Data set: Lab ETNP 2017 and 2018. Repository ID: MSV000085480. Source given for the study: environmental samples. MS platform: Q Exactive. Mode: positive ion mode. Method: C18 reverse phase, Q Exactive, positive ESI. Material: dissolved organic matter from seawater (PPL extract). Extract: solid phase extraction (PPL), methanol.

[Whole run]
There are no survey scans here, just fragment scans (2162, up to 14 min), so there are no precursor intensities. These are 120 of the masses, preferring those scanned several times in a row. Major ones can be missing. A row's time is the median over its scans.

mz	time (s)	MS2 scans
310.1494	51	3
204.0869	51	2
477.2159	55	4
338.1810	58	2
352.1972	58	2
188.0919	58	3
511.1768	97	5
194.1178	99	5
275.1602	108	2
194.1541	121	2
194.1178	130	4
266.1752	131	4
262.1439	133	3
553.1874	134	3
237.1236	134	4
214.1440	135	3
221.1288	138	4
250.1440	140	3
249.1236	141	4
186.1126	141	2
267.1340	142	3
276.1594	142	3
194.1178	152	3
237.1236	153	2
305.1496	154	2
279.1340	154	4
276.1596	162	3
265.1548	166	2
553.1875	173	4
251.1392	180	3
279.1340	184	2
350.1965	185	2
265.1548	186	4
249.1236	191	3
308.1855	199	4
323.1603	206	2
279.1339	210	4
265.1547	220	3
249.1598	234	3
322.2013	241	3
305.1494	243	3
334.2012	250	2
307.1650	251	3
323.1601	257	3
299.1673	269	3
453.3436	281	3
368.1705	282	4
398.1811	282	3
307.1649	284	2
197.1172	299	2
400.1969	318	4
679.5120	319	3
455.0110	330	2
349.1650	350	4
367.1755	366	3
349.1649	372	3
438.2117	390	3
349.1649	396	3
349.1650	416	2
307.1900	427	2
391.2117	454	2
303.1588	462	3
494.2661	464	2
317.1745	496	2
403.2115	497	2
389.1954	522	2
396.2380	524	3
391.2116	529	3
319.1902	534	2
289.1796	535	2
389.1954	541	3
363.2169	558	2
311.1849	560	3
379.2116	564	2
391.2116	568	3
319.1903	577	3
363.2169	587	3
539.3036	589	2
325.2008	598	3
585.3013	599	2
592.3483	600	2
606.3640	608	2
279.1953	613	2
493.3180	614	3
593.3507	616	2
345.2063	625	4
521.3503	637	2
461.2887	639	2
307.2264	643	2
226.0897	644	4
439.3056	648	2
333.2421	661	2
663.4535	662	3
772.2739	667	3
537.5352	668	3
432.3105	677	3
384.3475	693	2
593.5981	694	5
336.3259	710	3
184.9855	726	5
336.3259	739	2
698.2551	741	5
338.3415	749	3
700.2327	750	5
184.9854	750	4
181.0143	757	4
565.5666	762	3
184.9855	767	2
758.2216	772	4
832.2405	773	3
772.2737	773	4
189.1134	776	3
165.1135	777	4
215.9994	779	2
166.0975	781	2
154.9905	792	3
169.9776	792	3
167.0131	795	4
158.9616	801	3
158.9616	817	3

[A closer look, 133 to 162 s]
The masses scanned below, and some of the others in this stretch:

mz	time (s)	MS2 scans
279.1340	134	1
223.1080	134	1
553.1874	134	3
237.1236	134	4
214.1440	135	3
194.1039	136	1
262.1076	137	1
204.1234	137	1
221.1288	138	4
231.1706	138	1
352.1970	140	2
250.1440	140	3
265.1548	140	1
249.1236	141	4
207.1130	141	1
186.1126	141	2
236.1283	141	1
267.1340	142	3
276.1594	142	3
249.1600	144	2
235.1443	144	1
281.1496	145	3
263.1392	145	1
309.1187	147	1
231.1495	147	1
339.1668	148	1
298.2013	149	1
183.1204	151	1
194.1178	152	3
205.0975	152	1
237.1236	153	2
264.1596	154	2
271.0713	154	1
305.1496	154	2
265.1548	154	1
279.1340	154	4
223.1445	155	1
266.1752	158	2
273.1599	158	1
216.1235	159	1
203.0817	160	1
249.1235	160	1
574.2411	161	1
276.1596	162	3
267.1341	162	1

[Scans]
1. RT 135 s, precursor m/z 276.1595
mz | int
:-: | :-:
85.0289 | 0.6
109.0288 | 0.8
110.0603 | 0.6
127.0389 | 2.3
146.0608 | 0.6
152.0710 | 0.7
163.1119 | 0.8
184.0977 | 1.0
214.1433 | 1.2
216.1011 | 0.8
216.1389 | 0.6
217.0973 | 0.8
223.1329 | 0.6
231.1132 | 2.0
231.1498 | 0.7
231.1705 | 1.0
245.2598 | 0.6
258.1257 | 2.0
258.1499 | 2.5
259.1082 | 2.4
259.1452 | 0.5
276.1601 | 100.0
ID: Composition C16H22NO3+; not identified further. (p = 0.93).
Annotated peaks:
- 85.0289 C4H5O2+
- 109.0288 C6H5O2+
- 110.0603 C6H8NO+
- 127.0389 C6H7O3+
- 146.0608 C9H8NO+
- 152.0710 C8H10NO2+
- 163.1119 C11H15O+
- 184.0977 C9H14NO3+
- 216.1011 C13H14NO2+
- 216.1389 C14H18NO+
- 223.1329 C13H19O3+
- 258.1257 C16H18O3+•
- 258.1499 C16H20NO2+
- 276.1601 C16H22NO3+ (precursor)

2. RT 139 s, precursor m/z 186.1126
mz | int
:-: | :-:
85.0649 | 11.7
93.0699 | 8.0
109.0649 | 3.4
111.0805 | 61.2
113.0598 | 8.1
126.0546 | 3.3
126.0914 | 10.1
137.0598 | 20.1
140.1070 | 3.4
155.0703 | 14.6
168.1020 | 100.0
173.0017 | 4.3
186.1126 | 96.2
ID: Composition C9H16NO3+; not identified further. (p = 1.00).
Annotated peaks:
- 85.0649 C5H9O+
- 93.0699 C7H9+
- 111.0805 C7H11O+
- 113.0598 C6H9O2+
- 126.0914 C7H12NO+
- 137.0598 C8H9O2+
- 155.0703 C8H11O3+
- 168.1020 C9H14NO2+
- 186.1126 C9H16NO3+ (precursor)

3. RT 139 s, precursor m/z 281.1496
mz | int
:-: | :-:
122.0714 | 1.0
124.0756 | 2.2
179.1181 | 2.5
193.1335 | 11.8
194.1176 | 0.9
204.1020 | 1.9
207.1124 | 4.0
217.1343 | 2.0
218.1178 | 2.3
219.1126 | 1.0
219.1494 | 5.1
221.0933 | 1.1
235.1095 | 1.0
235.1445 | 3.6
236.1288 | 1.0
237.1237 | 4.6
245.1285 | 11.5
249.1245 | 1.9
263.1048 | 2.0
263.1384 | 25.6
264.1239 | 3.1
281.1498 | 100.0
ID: Composition C14H21N2O4+; not identified further. (p = 0.97).
Annotated peaks:
- 124.0756 C7H10NO+
- 179.1181 C10H15N2O+
- 193.1335 C11H17N2O+
- 204.1020 C12H14NO2+
- 207.1124 C11H15N2O2+
- 217.1343 C13H17N2O+
- 218.1178 C13H16NO2+
- 219.1494 C13H19N2O+
- 235.1445 C13H19N2O2+
- 237.1237 C12H17N2O3+
- 245.1285 C14H17N2O2+
- 249.1245 C13H17N2O3+
- 263.1384 C14H19N2O3+
- 264.1239 C14H18NO4+
- 281.1498 C14H21N2O4+ (precursor)

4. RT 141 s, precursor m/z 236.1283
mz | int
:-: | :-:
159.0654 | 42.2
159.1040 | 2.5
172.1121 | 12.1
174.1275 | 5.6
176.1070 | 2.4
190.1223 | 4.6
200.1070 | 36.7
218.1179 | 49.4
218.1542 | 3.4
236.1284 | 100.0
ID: Ion C13H18NO3+, likely [M+H]+ of C13H17NO3; structure open. (p = 0.88).
Annotated peaks:
- 172.1121 C12H14N+
- 174.1275 C12H16N+
- 176.1070 C11H14NO+
- 190.1223 C12H16NO+
- 200.1070 C13H14NO+
- 218.1179 C13H16NO2+
- 236.1284 C13H18NO3+ (precursor)
Possible structures for C13H17NO3 [M+H]+ (probability):
- 0.08 Virosine B, O=C1C=C2CC3C(O)CC2(O1)C1CCCCN31
- 0.04 O=C1C=C2CC(O)C3CC2(O1)C1CCCCN31
- 0.88 none of these

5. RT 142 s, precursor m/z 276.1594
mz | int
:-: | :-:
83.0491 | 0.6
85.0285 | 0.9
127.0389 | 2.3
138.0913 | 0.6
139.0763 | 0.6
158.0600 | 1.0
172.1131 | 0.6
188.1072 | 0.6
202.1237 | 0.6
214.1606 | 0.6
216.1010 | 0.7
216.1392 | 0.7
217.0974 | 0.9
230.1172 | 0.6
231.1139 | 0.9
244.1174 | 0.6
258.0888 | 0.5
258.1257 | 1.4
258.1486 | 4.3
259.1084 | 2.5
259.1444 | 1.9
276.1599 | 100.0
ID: Composition C16H22NO3+; not identified further. (p = 0.96).
Annotated peaks:
- 83.0491 C5H7O+
- 85.0285 C4H5O2+
- 127.0389 C6H7O3+
- 138.0913 C8H12NO+
- 139.0763 C8H11O2+
- 158.0600 C10H8NO+
- 188.1072 C12H14NO+
- 216.1010 C13H14NO2+
- 216.1392 C14H18NO+
- 230.1172 C14H16NO2+
- 258.1257 C16H18O3+•
- 258.1486 C16H20NO2+
- 276.1599 C16H22NO3+ (precursor)
Possible structures for C16H21NO3 [M+H]+ (probability):
- 0.17 Annotine, CC12CC34C5CCCN3CC=CC4(O)C1CC5OC2=O
- 0.83 none of these

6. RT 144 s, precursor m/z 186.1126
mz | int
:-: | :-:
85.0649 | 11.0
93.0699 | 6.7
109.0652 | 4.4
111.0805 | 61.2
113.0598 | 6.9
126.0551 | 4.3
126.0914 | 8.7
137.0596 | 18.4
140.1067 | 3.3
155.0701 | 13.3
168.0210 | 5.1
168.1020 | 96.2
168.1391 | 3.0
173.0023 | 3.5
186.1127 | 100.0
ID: Composition C9H16NO3+; not identified further. (p = 1.00).
Annotated peaks:
- 85.0649 C5H9O+
- 93.0699 C7H9+
- 109.0652 C7H9O+
- 111.0805 C7H11O+
- 113.0598 C6H9O2+
- 126.0551 C6H8NO2+
- 126.0914 C7H12NO+
- 137.0596 C8H9O2+
- 155.0701 C8H11O3+
- 168.1020 C9H14NO2+
- 186.1127 C9H16NO3+ (precursor)

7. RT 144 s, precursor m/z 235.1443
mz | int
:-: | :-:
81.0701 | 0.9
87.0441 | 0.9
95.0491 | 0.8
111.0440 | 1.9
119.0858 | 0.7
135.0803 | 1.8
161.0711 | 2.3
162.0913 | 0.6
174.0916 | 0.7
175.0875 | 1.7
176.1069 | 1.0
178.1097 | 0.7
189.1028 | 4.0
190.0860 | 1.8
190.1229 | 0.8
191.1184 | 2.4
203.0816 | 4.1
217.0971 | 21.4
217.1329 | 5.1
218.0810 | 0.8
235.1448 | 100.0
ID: Composition C13H19N2O2+; not identified further. A better scan would help confirm this.

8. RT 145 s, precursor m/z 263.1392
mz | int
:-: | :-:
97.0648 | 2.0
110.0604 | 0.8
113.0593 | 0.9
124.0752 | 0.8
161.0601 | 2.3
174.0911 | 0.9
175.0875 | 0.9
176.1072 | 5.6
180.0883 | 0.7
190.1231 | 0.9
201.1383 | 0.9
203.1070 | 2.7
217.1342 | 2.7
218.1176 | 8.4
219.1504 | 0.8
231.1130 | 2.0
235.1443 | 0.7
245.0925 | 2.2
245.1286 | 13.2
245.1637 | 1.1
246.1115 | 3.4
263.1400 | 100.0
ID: Composition C14H19N2O3+; not identified further. (p = 0.99).
Annotated peaks:
- 97.0648 C6H9O+
- 110.0604 C6H8NO+
- 113.0593 C6H9O2+
- 124.0752 C7H10NO+
- 161.0601 C10H9O2+
- 174.0911 C11H12NO+
- 175.0875 C10H11N2O+
- 176.1072 C11H14NO+
- 190.1231 C12H16NO+
- 201.1383 C13H17N2+
- 203.1070 C13H15O2+
- 217.1342 C13H17N2O+
- 218.1176 C13H16NO2+
- 231.1130 C13H15N2O2+
- 235.1443 C13H19N2O2+
- 245.1286 C14H17N2O2+
- 246.1115 C14H16NO3+
- 263.1400 C14H19N2O3+ (precursor)

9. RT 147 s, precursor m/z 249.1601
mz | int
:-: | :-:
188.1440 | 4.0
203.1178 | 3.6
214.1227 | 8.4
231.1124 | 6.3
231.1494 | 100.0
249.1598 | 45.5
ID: Composition C14H21N2O2+; not identified further. (p = 1.00).
Annotated peaks:
- 214.1227 C14H16NO+
- 231.1494 C14H19N2O+
- 249.1598 C14H21N2O2+ (precursor)

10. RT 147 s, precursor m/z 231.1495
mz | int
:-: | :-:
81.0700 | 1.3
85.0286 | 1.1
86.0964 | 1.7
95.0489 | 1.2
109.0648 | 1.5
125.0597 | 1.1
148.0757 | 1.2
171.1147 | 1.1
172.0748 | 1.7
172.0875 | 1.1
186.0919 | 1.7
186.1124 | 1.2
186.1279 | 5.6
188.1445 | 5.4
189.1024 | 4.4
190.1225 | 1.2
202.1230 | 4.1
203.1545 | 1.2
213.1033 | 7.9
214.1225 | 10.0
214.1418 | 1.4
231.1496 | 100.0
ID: Composition C14H19N2O+; not identified further. (p = 0.97).
Annotated peaks:
- 81.0700 C6H9+
- 86.0964 C5H12N+
- 95.0489 C6H7O+
- 109.0648 C7H9O+
- 148.0757 C9H10NO+
- 172.0748 C11H10NO+
- 172.0875 C12H12O+•
- 186.0919 C12H12NO+
- 186.1279 C13H16N+
- 189.1024 C11H13N2O+
- 190.1225 C12H16NO+
- 202.1230 C13H16NO+
- 203.1545 C13H19N2+
- 214.1225 C14H16NO+
- 231.1496 C14H19N2O+ (precursor)

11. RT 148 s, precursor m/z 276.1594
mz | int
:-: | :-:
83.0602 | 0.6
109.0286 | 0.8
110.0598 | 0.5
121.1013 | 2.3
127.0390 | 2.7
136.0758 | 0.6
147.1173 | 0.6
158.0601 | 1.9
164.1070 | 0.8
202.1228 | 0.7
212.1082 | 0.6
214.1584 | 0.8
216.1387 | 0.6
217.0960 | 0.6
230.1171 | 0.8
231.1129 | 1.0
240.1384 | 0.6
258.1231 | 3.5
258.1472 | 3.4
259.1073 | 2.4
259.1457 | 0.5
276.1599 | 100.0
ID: Ion formula probably C16H22NO3+. (p = 0.68).
Annotated peaks:
- 109.0286 C6H5O2+
- 110.0598 C6H8NO+
- 127.0390 C6H7O3+
- 136.0758 C8H10NO+
- 147.1173 C11H15+
- 158.0601 C10H8NO+
- 164.1070 C10H14NO+
- 202.1228 C13H16NO+
- 214.1584 C15H20N+
- 216.1387 C14H18NO+
- 230.1171 C14H16NO2+
- 240.1384 C16H18NO+
- 276.1599 C16H22NO3+ (precursor)
Possible structures for C16H21NO3 [M+H]+ (probability):
- 0.17 Annotine, CC12CC34C5CCCN3CC=CC4(O)C1CC5OC2=O
- 0.83 none of these

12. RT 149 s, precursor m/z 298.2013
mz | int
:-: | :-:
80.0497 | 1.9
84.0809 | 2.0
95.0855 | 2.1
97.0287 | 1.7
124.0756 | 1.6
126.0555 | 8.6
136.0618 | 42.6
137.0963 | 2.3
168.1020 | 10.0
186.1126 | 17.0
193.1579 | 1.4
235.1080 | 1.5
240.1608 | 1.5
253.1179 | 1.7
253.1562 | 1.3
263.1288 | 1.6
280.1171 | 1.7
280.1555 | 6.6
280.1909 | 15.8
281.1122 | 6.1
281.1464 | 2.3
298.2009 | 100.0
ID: Composition C16H28NO4+; not identified further.

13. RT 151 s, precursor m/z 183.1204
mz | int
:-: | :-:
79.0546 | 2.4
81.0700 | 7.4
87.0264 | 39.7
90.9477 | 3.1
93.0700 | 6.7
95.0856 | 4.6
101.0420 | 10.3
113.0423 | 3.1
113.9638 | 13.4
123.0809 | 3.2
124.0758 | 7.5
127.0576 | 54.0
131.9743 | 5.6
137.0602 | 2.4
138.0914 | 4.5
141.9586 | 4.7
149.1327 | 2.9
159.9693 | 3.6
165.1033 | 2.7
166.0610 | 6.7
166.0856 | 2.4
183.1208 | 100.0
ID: Ion formula probably C11H19S+. (p = 0.76).
Annotated peaks:
- 79.0546 C6H7+
- 81.0700 C6H9+
- 87.0264 C4H7S+
- 93.0700 C7H9+
- 95.0856 C7H11+
- 101.0420 C5H9S+
- 113.0423 C6H9S+
- 127.0576 C7H11S+
- 149.1327 C11H17+
- 183.1208 C11H19S+ (precursor)

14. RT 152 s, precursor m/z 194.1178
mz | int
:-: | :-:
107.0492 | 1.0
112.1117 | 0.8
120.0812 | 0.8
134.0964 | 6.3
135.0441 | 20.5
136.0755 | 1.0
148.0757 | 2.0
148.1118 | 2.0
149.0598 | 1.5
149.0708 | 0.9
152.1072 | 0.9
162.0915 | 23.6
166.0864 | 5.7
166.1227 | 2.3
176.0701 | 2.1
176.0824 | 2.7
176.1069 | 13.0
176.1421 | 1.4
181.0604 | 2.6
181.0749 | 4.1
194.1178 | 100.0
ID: Ion C11H16NO2+, likely [M+H]+ of C11H15NO2; structure open. (p = 0.75).
Annotated peaks:
- 107.0492 C7H7O+
- 134.0964 C9H12N+
- 135.0441 C8H7O2+
- 136.0755 C8H10NO+
- 148.0757 C9H10NO+
- 148.1118 C10H14N+
- 149.0598 C9H9O2+
- 162.0915 C10H12NO+
- 166.0864 C9H12NO2+
- 166.1227 C10H16NO+
- 176.0824 C11H12O2+•
- 176.1069 C11H14NO+
- 194.1178 C11H16NO2+ (precursor)

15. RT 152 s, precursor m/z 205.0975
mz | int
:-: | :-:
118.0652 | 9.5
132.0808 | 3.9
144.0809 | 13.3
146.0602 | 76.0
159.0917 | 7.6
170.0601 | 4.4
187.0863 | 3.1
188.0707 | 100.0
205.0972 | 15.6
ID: C11H12N2O2, seen as [M+H]+. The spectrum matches Tryptophan, OC(=O)C(N)Cc1c[nH]c2ccccc12 (MSI level 2). The spectrum does not separate it from O=C(O)CNCc1c[nH]c2ccccc12.
Annotated peaks:
- 118.0652 C8H8N+
- 132.0808 C9H10N+
- 144.0809 C10H10N+
- 146.0602 C9H8NO+
- 159.0917 C10H11N2+
- 170.0601 C11H8NO+
- 188.0707 C11H10NO2+
- 205.0972 C11H13N2O2+ (precursor)

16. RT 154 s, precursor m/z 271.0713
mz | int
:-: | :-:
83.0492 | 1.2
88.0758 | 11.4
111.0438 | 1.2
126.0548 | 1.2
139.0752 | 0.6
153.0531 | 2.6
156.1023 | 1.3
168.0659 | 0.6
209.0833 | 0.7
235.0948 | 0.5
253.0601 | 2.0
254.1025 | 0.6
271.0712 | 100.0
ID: Level 4: C14H10N2O4 | [M+H]+.
Annotated peaks:
- 111.0438 C6H7O2+
- 253.0601 C14H9N2O3+
- 271.0712 C14H11N2O4+ (precursor)

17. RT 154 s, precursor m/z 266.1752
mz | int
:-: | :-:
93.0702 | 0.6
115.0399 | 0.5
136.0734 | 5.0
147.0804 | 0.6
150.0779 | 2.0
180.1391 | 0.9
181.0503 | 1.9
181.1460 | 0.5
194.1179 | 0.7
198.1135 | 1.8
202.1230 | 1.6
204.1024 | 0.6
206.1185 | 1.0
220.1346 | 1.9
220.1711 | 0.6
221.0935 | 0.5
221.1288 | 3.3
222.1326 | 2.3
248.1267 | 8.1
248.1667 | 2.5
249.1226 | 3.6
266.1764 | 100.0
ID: Ion C15H24NO3+, likely [M+H]+ of C15H23NO3; structure open.

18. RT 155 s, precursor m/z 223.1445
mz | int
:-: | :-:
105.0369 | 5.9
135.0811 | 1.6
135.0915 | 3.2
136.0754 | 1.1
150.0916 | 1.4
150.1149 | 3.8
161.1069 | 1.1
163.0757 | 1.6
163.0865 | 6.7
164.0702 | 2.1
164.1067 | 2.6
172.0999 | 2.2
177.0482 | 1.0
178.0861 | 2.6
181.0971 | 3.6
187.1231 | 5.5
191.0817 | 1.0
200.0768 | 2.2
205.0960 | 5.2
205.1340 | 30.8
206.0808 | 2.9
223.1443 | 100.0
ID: Composition C12H19N2O2+; not identified further. (p = 1.00).
Annotated peaks:
- 150.0916 C9H12NO+
- 150.1149 C9H14N2+•
- 163.0757 C10H11O2+
- 163.0865 C9H11N2O+
- 164.0702 C9H10NO2+
- 164.1067 C10H14NO+
- 178.0861 C10H12NO2+
- 181.0971 C9H13N2O2+
- 187.1231 C12H15N2+
- 205.1340 C12H17N2O+
- 223.1443 C12H19N2O2+ (precursor)

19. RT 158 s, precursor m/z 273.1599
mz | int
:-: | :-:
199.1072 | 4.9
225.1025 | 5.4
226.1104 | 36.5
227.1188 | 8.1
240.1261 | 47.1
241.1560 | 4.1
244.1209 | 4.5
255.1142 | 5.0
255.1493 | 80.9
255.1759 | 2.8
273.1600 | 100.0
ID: Composition C16H21N2O2+; not identified further. (p = 1.00).
Annotated peaks:
- 225.1025 C14H13N2O+
- 226.1104 C14H14N2O+•
- 227.1188 C14H15N2O+
- 240.1261 C15H16N2O+•
- 255.1493 C16H19N2O+
- 273.1600 C16H21N2O2+ (precursor)

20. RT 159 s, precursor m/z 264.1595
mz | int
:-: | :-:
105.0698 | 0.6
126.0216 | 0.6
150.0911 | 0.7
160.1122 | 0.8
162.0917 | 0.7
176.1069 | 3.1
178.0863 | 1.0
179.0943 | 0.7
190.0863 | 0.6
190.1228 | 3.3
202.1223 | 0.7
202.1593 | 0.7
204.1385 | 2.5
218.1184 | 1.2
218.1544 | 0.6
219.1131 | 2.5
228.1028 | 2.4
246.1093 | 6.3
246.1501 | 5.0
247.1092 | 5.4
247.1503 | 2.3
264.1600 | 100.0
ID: Ion C15H22NO3+, likely [M+H]+ of C15H21NO3; structure open.

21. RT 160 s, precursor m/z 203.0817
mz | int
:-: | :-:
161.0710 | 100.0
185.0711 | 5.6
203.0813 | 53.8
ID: Ion C11H11N2O2+, likely [M+H]+ of C11H10N2O2; structure open. (p = 0.97).
Annotated peaks:
- 161.0710 C9H9N2O+
- 185.0711 C11H9N2O+
- 203.0813 C11H11N2O2+ (precursor)

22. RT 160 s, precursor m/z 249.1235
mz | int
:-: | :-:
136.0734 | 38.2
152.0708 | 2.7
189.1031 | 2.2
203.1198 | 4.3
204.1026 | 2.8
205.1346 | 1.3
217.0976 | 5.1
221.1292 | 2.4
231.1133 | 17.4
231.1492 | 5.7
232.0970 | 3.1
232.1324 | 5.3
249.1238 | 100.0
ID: Ion formula probably C13H17N2O3+.

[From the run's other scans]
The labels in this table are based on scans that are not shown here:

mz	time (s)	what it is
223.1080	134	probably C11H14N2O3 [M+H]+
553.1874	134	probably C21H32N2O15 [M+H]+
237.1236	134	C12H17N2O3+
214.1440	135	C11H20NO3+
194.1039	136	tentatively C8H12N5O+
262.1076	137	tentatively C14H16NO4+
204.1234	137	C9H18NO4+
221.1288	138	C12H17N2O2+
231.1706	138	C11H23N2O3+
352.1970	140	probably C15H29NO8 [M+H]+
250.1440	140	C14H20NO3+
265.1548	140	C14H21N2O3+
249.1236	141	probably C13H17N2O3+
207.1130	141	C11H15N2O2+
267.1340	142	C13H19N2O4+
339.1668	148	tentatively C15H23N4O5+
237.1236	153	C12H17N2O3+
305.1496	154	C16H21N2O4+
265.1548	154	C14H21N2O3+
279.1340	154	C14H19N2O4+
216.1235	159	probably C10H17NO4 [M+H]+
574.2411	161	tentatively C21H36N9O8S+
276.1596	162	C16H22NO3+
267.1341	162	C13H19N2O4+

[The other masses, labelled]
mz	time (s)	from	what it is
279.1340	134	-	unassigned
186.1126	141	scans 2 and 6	C9H16NO3+
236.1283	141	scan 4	probably C13H17NO3 [M+H]+
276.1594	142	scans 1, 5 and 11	C16H22NO3+
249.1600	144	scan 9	C14H21N2O2+
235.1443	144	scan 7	probably C13H19N2O2+
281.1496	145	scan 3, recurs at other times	C14H21N2O4+ (perhaps background, or a peak's tail)
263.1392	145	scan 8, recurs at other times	C14H19N2O3+ (perhaps background, or a peak's tail)
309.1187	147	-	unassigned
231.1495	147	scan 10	C14H19N2O+
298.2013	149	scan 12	probably C16H28NO4+
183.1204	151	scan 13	tentatively C11H19S+
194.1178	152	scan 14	probably C11H15NO2 [M+H]+
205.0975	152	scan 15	putatively Tryptophan or an isomer, C11H12N2O2 [M+H]+
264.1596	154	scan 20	probably C15H21NO3 [M+H]+
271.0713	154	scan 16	probably C14H10N2O4 [M+H]+
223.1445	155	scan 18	C12H19N2O2+
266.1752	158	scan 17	probably C15H23NO3 [M+H]+
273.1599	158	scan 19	C16H21N2O2+
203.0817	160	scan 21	probably C11H10N2O2 [M+H]+
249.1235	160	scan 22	tentatively C13H17N2O3+